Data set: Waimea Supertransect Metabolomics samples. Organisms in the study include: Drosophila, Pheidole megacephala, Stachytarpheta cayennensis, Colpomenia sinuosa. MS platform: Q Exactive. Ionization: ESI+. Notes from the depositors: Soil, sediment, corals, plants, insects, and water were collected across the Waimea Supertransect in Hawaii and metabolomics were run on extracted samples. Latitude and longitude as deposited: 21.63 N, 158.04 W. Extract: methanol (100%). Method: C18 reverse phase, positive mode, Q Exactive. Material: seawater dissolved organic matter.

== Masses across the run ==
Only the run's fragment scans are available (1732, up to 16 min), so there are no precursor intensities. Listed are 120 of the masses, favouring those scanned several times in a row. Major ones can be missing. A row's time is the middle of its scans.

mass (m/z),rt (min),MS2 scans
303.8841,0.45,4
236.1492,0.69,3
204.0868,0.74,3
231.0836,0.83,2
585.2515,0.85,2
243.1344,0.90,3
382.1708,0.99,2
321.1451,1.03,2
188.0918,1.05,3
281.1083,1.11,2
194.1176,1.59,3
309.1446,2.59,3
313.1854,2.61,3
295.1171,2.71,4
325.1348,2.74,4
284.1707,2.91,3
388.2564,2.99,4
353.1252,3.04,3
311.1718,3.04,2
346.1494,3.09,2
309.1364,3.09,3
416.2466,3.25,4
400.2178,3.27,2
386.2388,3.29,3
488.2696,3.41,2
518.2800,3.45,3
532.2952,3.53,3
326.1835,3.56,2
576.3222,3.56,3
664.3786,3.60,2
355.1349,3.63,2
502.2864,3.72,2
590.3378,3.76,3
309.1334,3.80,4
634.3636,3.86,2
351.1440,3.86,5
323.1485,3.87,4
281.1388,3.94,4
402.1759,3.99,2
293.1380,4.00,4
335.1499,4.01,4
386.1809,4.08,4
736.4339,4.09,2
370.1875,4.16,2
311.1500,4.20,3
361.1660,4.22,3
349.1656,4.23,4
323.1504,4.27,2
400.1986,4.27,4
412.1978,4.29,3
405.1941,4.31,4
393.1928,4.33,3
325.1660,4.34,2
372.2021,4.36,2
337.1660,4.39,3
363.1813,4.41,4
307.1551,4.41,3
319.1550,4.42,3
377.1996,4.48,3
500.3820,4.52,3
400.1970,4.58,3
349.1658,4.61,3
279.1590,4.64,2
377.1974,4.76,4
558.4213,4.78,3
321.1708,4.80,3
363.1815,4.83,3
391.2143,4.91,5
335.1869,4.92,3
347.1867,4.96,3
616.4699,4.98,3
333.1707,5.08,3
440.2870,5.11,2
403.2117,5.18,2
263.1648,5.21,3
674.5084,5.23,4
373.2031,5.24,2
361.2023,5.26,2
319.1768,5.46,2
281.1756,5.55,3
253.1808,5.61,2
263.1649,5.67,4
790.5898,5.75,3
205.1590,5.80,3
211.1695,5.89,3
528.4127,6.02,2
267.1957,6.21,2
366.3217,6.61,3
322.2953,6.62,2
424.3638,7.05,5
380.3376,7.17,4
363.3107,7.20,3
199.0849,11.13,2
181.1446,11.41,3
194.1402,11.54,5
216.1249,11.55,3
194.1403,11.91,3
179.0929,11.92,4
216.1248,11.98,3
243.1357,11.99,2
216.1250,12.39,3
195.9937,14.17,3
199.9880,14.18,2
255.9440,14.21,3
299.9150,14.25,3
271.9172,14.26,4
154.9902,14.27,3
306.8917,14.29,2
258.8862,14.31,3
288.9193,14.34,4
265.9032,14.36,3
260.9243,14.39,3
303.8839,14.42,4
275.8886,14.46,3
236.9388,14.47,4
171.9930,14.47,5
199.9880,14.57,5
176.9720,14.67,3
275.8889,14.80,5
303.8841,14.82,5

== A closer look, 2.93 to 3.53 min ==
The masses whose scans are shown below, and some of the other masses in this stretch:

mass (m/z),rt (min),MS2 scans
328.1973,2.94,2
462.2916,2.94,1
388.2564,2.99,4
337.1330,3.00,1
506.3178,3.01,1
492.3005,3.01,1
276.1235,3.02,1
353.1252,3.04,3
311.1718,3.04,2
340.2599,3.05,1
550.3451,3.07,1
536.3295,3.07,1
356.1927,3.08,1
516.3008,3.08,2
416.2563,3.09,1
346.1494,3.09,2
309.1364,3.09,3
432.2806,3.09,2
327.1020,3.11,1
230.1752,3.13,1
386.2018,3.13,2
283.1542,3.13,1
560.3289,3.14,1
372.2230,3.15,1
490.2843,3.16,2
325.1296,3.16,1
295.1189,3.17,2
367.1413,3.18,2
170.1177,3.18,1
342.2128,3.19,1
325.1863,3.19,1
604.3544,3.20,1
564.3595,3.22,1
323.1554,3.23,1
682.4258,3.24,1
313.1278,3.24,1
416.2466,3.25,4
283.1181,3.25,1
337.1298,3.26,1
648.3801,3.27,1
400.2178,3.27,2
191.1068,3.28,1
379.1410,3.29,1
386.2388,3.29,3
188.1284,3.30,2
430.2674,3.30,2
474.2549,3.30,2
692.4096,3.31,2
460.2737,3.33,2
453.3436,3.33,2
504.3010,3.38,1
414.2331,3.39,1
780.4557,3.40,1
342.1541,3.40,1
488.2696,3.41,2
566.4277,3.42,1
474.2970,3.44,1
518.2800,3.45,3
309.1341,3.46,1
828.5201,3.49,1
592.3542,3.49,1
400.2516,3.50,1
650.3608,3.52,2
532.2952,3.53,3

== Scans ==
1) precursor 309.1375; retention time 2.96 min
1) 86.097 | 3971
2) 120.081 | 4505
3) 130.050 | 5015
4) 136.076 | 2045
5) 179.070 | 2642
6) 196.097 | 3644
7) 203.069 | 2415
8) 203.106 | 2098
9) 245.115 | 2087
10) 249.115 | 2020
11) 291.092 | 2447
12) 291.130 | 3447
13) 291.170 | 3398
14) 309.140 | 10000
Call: By mass alone: 120.081 C8H10N+, 86.097 C5H12N+. Commonly read as 120.081 (phenylalanine immonium), 86.097 (leucine or isoleucine immonium), though other structures fit.

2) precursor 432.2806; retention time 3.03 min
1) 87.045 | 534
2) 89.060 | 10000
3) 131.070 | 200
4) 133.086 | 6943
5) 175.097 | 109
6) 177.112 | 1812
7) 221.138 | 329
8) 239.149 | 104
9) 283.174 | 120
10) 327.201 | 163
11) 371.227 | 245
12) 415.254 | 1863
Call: [M+NH4]+ of C18H38O10, probably Nonaethylene glycol, OCCOCCOCCOCCOCCOCCOCCOCCOCCO.
Peak formulas, by exact mass:
  87.045 C4H7O2+
  89.060 C4H9O2+
  133.086 C6H13O3+
  177.112 C8H17O4+
  415.254 C18H39O10+ loss of NH3
Structure candidates for C18H38O10 [M+NH4]+, most likely first:
  Nonaethylene glycol, OCCOCCOCCOCCOCCOCCOCCOCCOCCO (0.88)
  none of these (0.12)

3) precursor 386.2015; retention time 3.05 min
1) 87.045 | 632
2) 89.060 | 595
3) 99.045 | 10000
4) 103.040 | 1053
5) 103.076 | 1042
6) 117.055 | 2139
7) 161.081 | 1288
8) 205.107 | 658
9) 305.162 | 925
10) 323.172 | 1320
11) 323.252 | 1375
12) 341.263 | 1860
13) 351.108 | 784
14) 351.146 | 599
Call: C15H32NO10+; most likely C15H28O10 as [M+NH4]+. No structure assigned.
Peak formulas, by exact mass:
  87.045 C4H7O2+
  89.060 C4H9O2+
  99.045 C5H7O2+
  103.040 C4H7O3+
  103.076 C5H11O2+
  117.055 C5H9O3+
  161.081 C7H13O4+
  205.107 C9H17O5+ loss of C6H15NO5
  323.172 C14H27O8+ loss of CH5NO2

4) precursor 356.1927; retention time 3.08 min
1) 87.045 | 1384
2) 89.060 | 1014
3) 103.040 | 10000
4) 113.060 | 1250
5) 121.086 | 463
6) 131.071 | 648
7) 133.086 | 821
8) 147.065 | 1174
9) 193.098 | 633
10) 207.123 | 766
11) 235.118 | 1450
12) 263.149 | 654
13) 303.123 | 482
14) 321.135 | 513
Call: C14H30NO9+; most likely C14H26O9 as [M+NH4]+. No structure assigned. Class: Carboxylic acids and derivatives.
Peak formulas, by exact mass:
  87.045 C4H7O2+
  89.060 C4H9O2+
  103.040 C4H7O3+
  113.060 C6H9O2+
  121.086 C5H13O3+
  131.071 C6H11O3+
  133.086 C6H13O3+
  147.065 C6H11O4+
  207.123 C9H19O5+ loss of C5H11NO4
  235.118 C10H19O6+ loss of C4H11NO3
  263.149 C12H23O6+ loss of C2H7NO3

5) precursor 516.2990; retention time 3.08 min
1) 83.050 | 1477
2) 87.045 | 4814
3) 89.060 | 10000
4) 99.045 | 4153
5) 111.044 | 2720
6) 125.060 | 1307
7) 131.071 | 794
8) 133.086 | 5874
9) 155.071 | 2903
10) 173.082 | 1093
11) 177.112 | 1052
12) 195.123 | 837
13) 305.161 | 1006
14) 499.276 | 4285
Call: Ion formula C22H46NO12+; adduct and structure open.
Peak formulas, by exact mass:
  83.050 C5H7O+
  87.045 C4H7O2+
  89.060 C4H9O2+
  99.045 C5H7O2+
  111.044 C6H7O2+
  125.060 C7H9O2+
  131.071 C6H11O3+
  133.086 C6H13O3+
  155.071 C8H11O3+
  173.082 C8H13O4+
  177.112 C8H17O4+
  195.123 C8H19O5+
  499.276 C22H43O12+ loss of NH3

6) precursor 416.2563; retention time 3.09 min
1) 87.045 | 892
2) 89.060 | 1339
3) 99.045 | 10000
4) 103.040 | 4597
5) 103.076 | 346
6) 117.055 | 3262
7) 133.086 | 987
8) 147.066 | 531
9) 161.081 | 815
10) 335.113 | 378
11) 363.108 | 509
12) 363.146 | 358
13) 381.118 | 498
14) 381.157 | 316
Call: Tentative formulas, best first: C21H39NO5P+ 0.21. By mass alone: 117.055 C5H9O3+, 103.040 C4H7O3+, 99.045 C5H7O2+, 89.060 C4H9O2+, 87.045 C4H7O2+.

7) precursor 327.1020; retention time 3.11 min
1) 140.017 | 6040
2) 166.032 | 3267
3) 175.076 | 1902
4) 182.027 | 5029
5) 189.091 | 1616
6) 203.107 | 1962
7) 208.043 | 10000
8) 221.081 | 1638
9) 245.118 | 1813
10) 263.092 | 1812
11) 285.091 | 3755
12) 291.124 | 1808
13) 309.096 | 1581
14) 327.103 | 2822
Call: Best ion formula, uncertain: C14H19N2O5S+.
Peak formulas, by exact mass:
  140.017 C6H6NOS+ loss of C8H13NO4
  166.032 C8H8NOS+ loss of C6H11NO4
  175.076 C11H11O2+ loss of C3H8N2O3S
  182.027 C8H8NO2S+ loss of C6H11NO3
  189.091 C12H13O2+ loss of C2H6N2O3S
  203.107 C13H15O2+ loss of CH4N2O3S
  208.043 C10H10NO2S+ loss of C4H9NO3
  221.081 C12H13O4+ loss of C2H6N2OS
  263.092 C14H15O5+ loss of H4N2S
  285.091 C12H17N2O4S+ loss of C2H2O
  327.103 precursor

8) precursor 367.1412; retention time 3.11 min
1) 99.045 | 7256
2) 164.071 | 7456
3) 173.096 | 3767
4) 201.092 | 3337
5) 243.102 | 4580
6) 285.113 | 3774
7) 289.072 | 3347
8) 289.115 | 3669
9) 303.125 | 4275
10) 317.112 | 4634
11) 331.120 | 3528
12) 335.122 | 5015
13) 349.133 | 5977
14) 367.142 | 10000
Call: C18H23O8+; most likely C18H22O8 as [M+H]+. No structure assigned. This scan alone may not settle the call.
Peak formulas, by exact mass:
  99.045 C5H7O2+
  173.096 C12H13O+ loss of C6H10O7
  201.092 C13H13O2+ loss of C5H10O6
  243.102 C15H15O3+ loss of C3H8O5
  285.113 C17H17O4+
  289.072 C15H13O6+
  303.125 C17H19O5+ loss of CH2O2 + H2O
  331.120 C18H19O6+ loss of 2 H2O
  367.142 precursor
Structure candidates for C18H22O8 [M+H]+, most likely first:
  CC(O)C1OC(=O)CC2=C1C(O)C1OC(=O)C3(C)C(O)C4OC4C2(C)C13 (0.08)
  CC(O)c1oc(=O)cc2c1CC1OC(=O)C3(C)C(O)C(O)C(O)C2(C)C13 (in silico) (0.03)
  none of these (0.89)

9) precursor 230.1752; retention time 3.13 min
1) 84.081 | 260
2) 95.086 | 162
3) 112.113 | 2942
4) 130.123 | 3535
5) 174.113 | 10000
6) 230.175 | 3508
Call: [M+H]+ of C12H23NO3, probably Icaridin, CCC(C)OC(=O)N1CCCCC1CCO.
Peak formulas, by exact mass:
  112.113 C7H14N+ loss of C5H10O3
  130.123 C7H16NO+ loss of C5H8O2
  174.113 C8H16NO3+ loss of C4H8
  230.175 precursor
Structure candidates for C12H23NO3 [M+H]+, most likely first:
  Icaridin, CCC(C)OC(=O)N1CCCCC1CCO (0.81)
  none of these (0.19)

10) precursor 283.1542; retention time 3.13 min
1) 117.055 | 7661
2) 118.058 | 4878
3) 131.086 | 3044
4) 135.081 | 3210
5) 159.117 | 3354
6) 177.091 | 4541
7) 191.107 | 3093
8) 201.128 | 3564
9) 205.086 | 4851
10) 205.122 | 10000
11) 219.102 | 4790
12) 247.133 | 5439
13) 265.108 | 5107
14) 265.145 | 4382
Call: Reads as calcium adduct ion (CaC12H28O3Na+).

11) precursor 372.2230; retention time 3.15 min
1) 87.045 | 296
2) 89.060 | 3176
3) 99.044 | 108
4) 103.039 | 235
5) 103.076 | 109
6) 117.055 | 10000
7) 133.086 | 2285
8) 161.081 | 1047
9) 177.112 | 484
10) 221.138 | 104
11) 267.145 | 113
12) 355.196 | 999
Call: [M+NH4]+ of C15H30O9, probably COC(=O)COCCOCCOCCOCCOCCOCCO.
Peak formulas, by exact mass:
  89.060 C4H9O2+
  117.055 C5H9O3+
  133.086 C6H13O3+
  161.081 C7H13O4+
  177.112 C8H17O4+ loss of C7H17NO5
  355.196 C15H31O9+ loss of NH3
Structure candidates for C15H30O9 [M+NH4]+, most likely first:
  COC(=O)COCCOCCOCCOCCOCCOCCO (0.73)
  O=C(O)CCOCCOCCOCCOCCOCCOCCO (0.05)
  none of these (0.22)

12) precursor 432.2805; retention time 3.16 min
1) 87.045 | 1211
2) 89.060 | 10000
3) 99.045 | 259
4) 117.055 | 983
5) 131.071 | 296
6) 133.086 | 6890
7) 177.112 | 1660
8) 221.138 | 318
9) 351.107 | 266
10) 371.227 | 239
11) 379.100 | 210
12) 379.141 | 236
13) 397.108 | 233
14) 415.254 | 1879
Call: [M+NH4]+ of C18H38O10, probably Nonaethylene glycol, OCCOCCOCCOCCOCCOCCOCCOCCOCCO.
Peak formulas, by exact mass:
  87.045 C4H7O2+
  89.060 C4H9O2+
  117.055 C5H9O3+
  133.086 C6H13O3+
  177.112 C8H17O4+
  415.254 C18H39O10+ loss of NH3
Structure candidates for C18H38O10 [M+NH4]+, most likely first:
  Nonaethylene glycol, OCCOCCOCCOCCOCCOCCOCCOCCOCCO (0.86)
  none of these (0.14)

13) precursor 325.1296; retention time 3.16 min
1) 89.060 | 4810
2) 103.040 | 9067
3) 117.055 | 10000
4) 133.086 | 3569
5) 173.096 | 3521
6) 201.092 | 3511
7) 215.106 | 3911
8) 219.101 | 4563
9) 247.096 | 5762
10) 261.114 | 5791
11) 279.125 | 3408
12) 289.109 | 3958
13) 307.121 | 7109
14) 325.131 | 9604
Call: Best ion formula, uncertain: C16H21O7+. This scan alone may not settle the call.
Peak formulas, by exact mass:
  89.060 C4H9O2+
  103.040 C4H7O3+
  117.055 C5H9O3+
  133.086 C6H13O3+ loss of C10H8O4
  173.096 C12H13O+ loss of C4H8O6
  201.092 C13H13O2+ loss of C3H8O5
  247.096 C14H15O4+ loss of C2H6O3
  261.114 C15H17O4+ loss of CH2O2 + H2O
  289.109 C16H17O5+ loss of 2 H2O
  325.131 precursor

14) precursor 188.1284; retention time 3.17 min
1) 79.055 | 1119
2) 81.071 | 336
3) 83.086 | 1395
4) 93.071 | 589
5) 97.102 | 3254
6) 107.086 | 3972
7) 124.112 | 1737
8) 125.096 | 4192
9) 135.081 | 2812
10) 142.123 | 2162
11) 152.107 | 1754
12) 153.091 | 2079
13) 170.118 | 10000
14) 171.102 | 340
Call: [M+H]+ of C9H17NO3; best candidate, uncertain: 9-amino-9-oxononanoic acid, NC(=O)CCCCCCCC(=O)O.
Peak formulas, by exact mass:
  79.055 C6H7+
  83.086 C6H11+ loss of C3H7NO3
  93.071 C7H9+
  97.102 C7H13+ loss of C2H5NO3
  107.086 C8H11+
  124.112 C8H14N+ loss of CH2O2 + H2O
  125.096 C8H13O+ loss of CH5NO2
  135.081 C9H11O+ loss of 2 H2O + NH3
  142.123 C8H16NO+ loss of CH2O2
  152.107 C9H14NO+ loss of 2 H2O
  153.091 C9H13O2+ loss of H2O + NH3
  170.118 C9H16NO2+ loss of H2O
Structure candidates for C9H17NO3 [M+H]+, most likely first:
  9-amino-9-oxononanoic acid, NC(=O)CCCCCCCC(=O)O (0.53)
  8-amino-7-oxononanoic acid, CC(N)C(=O)CCCCCC(=O)O (0.07)
  8-amino-2-methyl-8-oxooctanoic acid, CC(CCCCCC(N)=O)C(=O)O (0.05)
  none of these (0.35)

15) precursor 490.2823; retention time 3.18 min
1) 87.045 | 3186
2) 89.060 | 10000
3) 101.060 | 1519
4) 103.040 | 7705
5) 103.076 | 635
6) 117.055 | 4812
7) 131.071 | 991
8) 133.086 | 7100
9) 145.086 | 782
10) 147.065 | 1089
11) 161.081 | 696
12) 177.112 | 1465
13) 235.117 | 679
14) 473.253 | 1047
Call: Tentative formulas, best first: C27H40NO7+ 0.26; C24H44NO7S+ 0.25. By mass alone: 131.071 C6H11O3+, 117.055 C5H9O3+, 103.076 C5H11O2+, 103.040 C4H7O3+, 101.060 C5H9O2+, 89.060 C4H9O2+, 87.045 C4H7O2+. Commonly read as 89.060 (polyethylene glycol unit), though other structures fit.

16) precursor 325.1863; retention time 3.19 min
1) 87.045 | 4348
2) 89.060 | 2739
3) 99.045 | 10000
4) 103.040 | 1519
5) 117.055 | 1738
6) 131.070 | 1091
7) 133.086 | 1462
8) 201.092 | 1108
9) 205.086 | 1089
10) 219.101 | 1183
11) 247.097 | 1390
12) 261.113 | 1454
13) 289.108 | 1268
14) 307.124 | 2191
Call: C14H29O8+; most likely C14H28O8 as [M+H]+. No structure assigned.
Peak formulas, by exact mass:
  87.045 C4H7O2+
  89.060 C4H9O2+
  99.045 C5H7O2+
  103.040 C4H7O3+
  117.055 C5H9O3+
  131.070 C6H11O3+ loss of C8H18O5
  133.086 C6H13O3+ loss of C8H16O5
Structure candidates for C14H28O8 [M+H]+, most likely first:
  COC(=O)CCOCCOCCOCCOCCOCCO (0.09)
  formylmethyl hexaethylene glycol, O=CCOCCOCCOCCOCCOCCOCCO (0.07)
  none of these (0.84)

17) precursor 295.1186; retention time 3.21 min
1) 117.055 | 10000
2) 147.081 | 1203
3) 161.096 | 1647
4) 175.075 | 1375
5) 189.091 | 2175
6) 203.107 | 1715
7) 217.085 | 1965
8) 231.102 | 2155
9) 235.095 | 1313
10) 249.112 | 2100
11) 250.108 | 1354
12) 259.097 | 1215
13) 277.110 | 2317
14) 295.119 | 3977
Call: C15H19O6+; most likely C15H18O6 as [M+H]+. No structure assigned.
Peak formulas, by exact mass:
  117.055 C5H9O3+ loss of C10H10O3
  147.081 C10H11O+ loss of C5H8O5
  161.096 C11H13O+ loss of C4H6O5
  175.075 C11H11O2+ loss of C4H8O4
  189.091 C12H13O2+ loss of C3H6O4
  203.107 C13H15O2+ loss of C2H4O4
  231.102 C14H15O3+ loss of CH2O2 + H2O
  249.112 C14H17O4+ loss of CH2O2
  259.097 C15H15O4+ loss of 2 H2O
  277.110 C15H17O5+ loss of H2O
  295.119 precursor
Structure candidates for C15H18O6 [M+H]+, most likely first:
  Merrilactone A, CC12OC3C4(C)C(=O)OCC4(C)C4(CC1O)OC(=O)CC324 (0.10)
  none of these (0.90)

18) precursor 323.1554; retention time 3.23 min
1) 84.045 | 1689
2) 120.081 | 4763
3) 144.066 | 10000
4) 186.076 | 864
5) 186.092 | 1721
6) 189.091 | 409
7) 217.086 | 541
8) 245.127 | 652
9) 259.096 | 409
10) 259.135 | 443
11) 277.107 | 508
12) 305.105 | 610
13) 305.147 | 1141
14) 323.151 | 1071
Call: Mass differences fit H2O to 305.147. By mass alone: 144.066 C6H10NO3+, 120.081 C8H10N+, 84.045 C4H6NO+. Commonly read as 120.081 (phenylalanine immonium), 84.045 (glutamate or glutamine fragment), though other structures fit.

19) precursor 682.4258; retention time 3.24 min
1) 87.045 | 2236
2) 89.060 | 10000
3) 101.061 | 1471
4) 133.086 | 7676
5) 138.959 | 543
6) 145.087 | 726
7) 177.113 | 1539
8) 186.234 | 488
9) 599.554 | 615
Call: C29H64NO16+; most likely C29H60O16 as [M+NH4]+. No structure assigned.
Peak formulas, by exact mass:
  87.045 C4H7O2+
  89.060 C4H9O2+
  101.061 C5H9O2+
  133.086 C6H13O3+
  145.087 C7H13O3+
  177.113 C8H17O4+
Structure candidates for C29H60O16 [M+NH4]+, most likely first:
  OCCOCCOCCOCCOCCOCCOCCOCC(O)COCCOCCOCCOCCOCCOCCO (in silico) (0.09)
  COC(O)COCCOCCOCCOCCOCCOCCOCCOCCOCCOCCOCCOCCOCCO (0.05)
  OCCOCCOCCOCCOCCOCCOCC(O)CC(O)COCCOCCOCCOCCOCCOCCO (in silico) (0.03)
  none of these (0.83)

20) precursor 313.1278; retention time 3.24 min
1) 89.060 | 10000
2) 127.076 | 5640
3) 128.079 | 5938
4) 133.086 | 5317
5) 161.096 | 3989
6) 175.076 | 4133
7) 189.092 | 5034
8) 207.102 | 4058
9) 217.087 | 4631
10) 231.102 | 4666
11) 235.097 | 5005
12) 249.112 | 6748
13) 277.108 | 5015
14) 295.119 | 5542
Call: C15H21O7+; most likely C15H20O7 as [M+H]+. No structure assigned.
Peak formulas, by exact mass:
  89.060 C4H9O2+
  127.076 C7H11O2+ loss of C8H10O5
  133.086 C6H13O3+ loss of C9H8O4
  161.096 C11H13O+ loss of C4H8O6
  175.076 C11H11O2+ loss of C4H10O5
  189.092 C12H13O2+ loss of C3H8O5
  207.102 C12H15O3+ loss of C3H6O4
  217.087 C13H13O3+
  231.102 C14H15O3+
  235.097 C13H15O4+ loss of C2H6O3
  249.112 C14H17O4+ loss of CH2O2 + H2O
  277.108 C15H17O5+ loss of 2 H2O
  295.119 C15H19O6+ loss of H2O

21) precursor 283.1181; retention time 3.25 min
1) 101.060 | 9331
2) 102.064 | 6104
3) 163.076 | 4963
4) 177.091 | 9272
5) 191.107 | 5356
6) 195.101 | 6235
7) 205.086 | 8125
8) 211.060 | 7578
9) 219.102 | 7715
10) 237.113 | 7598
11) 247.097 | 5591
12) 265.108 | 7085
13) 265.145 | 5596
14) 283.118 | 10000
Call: Tentatively CC1CCC2C(=O)C(=O)OC3OC4(C)CCC1C32OO4 or a related isomer (C14H18O6, [M+H]+).
Peak formulas, by exact mass:
  101.060 C5H9O2+ loss of C9H10O4
  163.076 C10H11O2+ loss of C4H8O4
  177.091 C11H13O2+ loss of C3H6O4
  191.107 C12H15O2+ loss of C2H4O4
  195.101 C11H15O3+ loss of C3H4O3
  205.086 C12H13O3+ loss of C2H6O3
  211.060 C10H11O5+ loss of C4H8O
  219.102 C13H15O3+ loss of CH2O2 + H2O
  237.113 C13H17O4+ loss of CH2O2
  247.097 C14H15O4+ loss of 2 H2O
  265.108 C14H17O5+ loss of H2O
  283.118 precursor
Structure candidates for C14H18O6 [M+H]+, most likely first:
  CC1CCC2C(=O)C(=O)OC3OC4(C)CCC1C32OO4 (0.21)
  none of these (0.79)

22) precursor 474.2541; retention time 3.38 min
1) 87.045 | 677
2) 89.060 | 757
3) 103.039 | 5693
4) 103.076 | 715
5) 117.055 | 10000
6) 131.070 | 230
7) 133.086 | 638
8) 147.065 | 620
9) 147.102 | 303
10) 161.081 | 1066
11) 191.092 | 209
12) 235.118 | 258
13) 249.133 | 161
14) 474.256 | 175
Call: [M+NH4]+ of C19H36O12, probably COC(=O)COCCOCCOCCOCCOCCOCCOCCOCC(=O)O.
Peak formulas, by exact mass:
  87.045 C4H7O2+
  89.060 C4H9O2+
  103.039 C4H7O3+
  103.076 C5H11O2+
  117.055 C5H9O3+
  133.086 C6H13O3+
  147.065 C6H11O4+
  161.081 C7H13O4+
  474.256 precursor
Structure candidates for C19H36O12 [M+NH4]+, most likely first:
  COC(=O)COCCOCCOCCOCCOCCOCCOCCOCC(=O)O (0.72)
  none of these (0.28)

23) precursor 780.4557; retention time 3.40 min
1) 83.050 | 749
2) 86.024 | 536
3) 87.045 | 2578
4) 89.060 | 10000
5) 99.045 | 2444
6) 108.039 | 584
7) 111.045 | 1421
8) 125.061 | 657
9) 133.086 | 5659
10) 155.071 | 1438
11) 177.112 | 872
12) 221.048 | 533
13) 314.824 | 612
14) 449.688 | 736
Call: By mass alone: 155.071 C8H11O3+, 125.061 C7H9O2+, 111.045 C6H7O2+, 99.045 C5H7O2+, 89.060 C4H9O2+, 87.045 C4H7O2+, 86.024 C3H4NO2+. Commonly read as 89.060 (polyethylene glycol unit), though other structures fit.

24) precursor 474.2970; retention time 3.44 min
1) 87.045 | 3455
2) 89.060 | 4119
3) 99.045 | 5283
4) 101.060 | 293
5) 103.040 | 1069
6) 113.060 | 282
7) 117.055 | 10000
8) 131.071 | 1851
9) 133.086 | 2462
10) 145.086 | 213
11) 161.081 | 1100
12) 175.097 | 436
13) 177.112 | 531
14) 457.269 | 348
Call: By mass alone: 117.055 C5H9O3+, 103.040 C4H7O3+, 99.045 C5H7O2+, 89.060 C4H9O2+, 87.045 C4H7O2+. Commonly read as 89.060 (polyethylene glycol unit), though other structures fit.

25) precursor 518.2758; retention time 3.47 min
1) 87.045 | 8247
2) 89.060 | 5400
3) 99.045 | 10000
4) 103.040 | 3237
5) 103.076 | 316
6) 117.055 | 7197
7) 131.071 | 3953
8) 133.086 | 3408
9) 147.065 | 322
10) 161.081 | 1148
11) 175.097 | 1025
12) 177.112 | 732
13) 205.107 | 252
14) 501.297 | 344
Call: Tentative formulas, best first: C28H40NO8+ 0.80. Under C28H40NO8+: peaks explained: 175.097 C8H15O4+, 161.081 C7H13O4+, 131.071 C6H11O3+, 117.055 C5H9O3+, 103.040 C4H7O3+, 99.045 C5H7O2+, 87.045 C4H7O2+.

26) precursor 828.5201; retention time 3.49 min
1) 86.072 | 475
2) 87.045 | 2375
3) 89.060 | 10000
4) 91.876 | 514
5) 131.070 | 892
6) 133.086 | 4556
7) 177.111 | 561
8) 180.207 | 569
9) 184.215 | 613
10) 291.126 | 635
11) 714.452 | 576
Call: [M+NH4]+ of C36H74O19; best candidate, uncertain: OCCOCCOCCOCCOCCOCCOCCOCCOCCOCCOCCOCCOCCOCCOCCOCCOCCOCCO.
Peak formulas, by exact mass:
  87.045 C4H7O2+
  89.060 C4H9O2+
  131.070 C6H11O3+
  133.086 C6H13O3+
Structure candidates for C36H74O19 [M+NH4]+, most likely first:
  OCCOCCOCCOCCOCCOCCOCCOCCOCCOCCOCCOCCOCCOCCOCCOCCOCCOCCO (0.69)
  none of these (0.31)

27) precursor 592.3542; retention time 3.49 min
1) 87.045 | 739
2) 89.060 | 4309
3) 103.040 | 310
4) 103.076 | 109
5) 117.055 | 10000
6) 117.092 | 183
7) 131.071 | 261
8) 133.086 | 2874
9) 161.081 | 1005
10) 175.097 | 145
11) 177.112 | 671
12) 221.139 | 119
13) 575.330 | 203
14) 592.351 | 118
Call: [M+NH4]+ of C25H50O14, probably COC(=O)COCCOCCOCCOCCOCCOCCOCCOCCOCCOCCOCCO.
Peak formulas, by exact mass:
  87.045 C4H7O2+
  89.060 C4H9O2+
  117.055 C5H9O3+
  133.086 C6H13O3+
  161.081 C7H13O4+
  177.112 C8H17O4+
  592.351 precursor
Structure candidates for C25H50O14 [M+NH4]+, most likely first:
  COC(=O)COCCOCCOCCOCCOCCOCCOCCOCCOCCOCCOCCO (0.74)
  none of these (0.26)

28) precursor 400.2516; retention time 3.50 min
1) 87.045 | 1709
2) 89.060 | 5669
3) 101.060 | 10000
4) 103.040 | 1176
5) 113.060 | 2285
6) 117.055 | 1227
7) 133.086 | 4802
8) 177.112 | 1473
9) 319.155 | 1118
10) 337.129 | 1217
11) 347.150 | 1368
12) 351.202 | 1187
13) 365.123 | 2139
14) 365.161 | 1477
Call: By mass alone: 117.055 C5H9O3+, 113.060 C6H9O2+, 103.040 C4H7O3+, 101.060 C5H9O2+, 89.060 C4H9O2+, 87.045 C4H7O2+. Commonly read as 89.060 (polyethylene glycol unit), though other structures fit.

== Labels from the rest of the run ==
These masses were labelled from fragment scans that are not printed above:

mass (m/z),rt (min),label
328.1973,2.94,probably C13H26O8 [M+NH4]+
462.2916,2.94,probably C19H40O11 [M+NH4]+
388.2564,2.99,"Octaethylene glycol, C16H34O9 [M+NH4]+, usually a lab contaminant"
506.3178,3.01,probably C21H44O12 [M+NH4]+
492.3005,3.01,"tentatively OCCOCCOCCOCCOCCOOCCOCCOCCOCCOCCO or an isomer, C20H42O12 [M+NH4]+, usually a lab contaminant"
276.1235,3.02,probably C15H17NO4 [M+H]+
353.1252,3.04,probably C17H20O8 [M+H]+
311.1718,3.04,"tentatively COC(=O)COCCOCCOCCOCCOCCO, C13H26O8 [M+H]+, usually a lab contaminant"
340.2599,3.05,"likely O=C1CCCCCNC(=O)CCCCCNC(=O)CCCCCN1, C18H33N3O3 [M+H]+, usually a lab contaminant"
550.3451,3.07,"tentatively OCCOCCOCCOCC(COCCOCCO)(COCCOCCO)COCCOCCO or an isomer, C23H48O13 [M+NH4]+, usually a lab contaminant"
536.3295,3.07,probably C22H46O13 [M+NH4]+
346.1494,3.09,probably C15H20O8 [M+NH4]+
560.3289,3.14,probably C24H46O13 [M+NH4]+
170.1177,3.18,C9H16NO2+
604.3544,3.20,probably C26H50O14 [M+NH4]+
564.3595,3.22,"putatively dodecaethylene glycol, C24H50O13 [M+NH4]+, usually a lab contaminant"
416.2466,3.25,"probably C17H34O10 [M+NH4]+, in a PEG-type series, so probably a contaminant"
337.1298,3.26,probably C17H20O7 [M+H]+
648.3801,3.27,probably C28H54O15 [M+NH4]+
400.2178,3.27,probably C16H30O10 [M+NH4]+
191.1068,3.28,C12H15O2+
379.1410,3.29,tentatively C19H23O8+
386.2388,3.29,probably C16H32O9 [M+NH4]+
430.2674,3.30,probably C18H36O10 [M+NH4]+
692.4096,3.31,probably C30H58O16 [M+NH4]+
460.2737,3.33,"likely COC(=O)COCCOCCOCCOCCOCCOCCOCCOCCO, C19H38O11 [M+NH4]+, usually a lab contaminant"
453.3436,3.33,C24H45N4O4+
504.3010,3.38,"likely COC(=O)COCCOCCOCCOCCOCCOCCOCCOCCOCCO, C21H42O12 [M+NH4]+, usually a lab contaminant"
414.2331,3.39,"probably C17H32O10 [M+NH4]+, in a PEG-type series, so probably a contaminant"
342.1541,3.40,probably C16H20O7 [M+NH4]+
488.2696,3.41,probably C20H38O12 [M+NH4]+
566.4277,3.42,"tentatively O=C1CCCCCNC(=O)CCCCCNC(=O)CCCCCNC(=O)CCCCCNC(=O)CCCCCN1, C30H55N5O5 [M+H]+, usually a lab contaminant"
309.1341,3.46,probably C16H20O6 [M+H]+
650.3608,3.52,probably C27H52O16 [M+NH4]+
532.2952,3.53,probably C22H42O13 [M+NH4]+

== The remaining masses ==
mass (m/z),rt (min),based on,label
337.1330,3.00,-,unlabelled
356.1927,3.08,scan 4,probably C14H26O9 [M+NH4]+
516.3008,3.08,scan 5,C22H46NO12+
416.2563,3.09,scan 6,unlabelled
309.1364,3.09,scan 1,unlabelled
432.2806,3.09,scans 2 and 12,"likely Nonaethylene glycol, C18H38O10 [M+NH4]+, usually a lab contaminant"
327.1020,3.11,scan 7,tentatively C14H19N2O5S+
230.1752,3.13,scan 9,"likely Icaridin, C12H23NO3 [M+H]+"
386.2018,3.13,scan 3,probably C15H28O10 [M+NH4]+
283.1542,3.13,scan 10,probably a calcium adduct ion
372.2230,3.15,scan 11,"likely COC(=O)COCCOCCOCCOCCOCCOCCO, C15H30O9 [M+NH4]+, usually a lab contaminant"
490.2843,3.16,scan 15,unlabelled
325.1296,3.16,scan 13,tentatively C16H21O7+
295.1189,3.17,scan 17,probably C15H18O6 [M+H]+
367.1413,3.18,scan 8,probably C18H22O8 [M+H]+
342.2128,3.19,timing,probably [M+NH4]+ of the molecule that gives 325.1863 (C14H28O8)
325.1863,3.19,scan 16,probably C14H28O8 [M+H]+
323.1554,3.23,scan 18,unlabelled
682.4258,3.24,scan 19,probably C29H60O16 [M+NH4]+
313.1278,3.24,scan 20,probably C15H20O7 [M+H]+
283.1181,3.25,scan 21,"tentatively CC1CCC2C(=O)C(=O)OC3OC4(C)CCC1C32OO4 or an isomer, C14H18O6 [M+H]+"
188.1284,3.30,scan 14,"tentatively 9-amino-9-oxononanoic acid, C9H17NO3 [M+H]+"
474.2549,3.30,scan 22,"likely COC(=O)COCCOCCOCCOCCOCCOCCOCCOCC(=O)O, C19H36O12 [M+NH4]+, usually a lab contaminant"
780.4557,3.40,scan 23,unlabelled
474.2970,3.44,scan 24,unlabelled
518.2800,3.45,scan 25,unlabelled
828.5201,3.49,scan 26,"tentatively OCCOCCOCCOCCOCCOCCOCCOCCOCCOCCOCCOCCOCCOCCOCCOCCOCCOCCO, C36H74O19 [M+NH4]+, usually a lab contaminant"
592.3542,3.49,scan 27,"likely COC(=O)COCCOCCOCCOCCOCCOCCOCCOCCOCCOCCOCCO, C25H50O14 [M+NH4]+, usually a lab contaminant"
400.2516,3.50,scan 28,unlabelled

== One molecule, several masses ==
- At 3.19 min, 2 masses probably come from one molecule, C14H28O8: 325.1863 [M+H]+ and 342.2128 [M+NH4]+.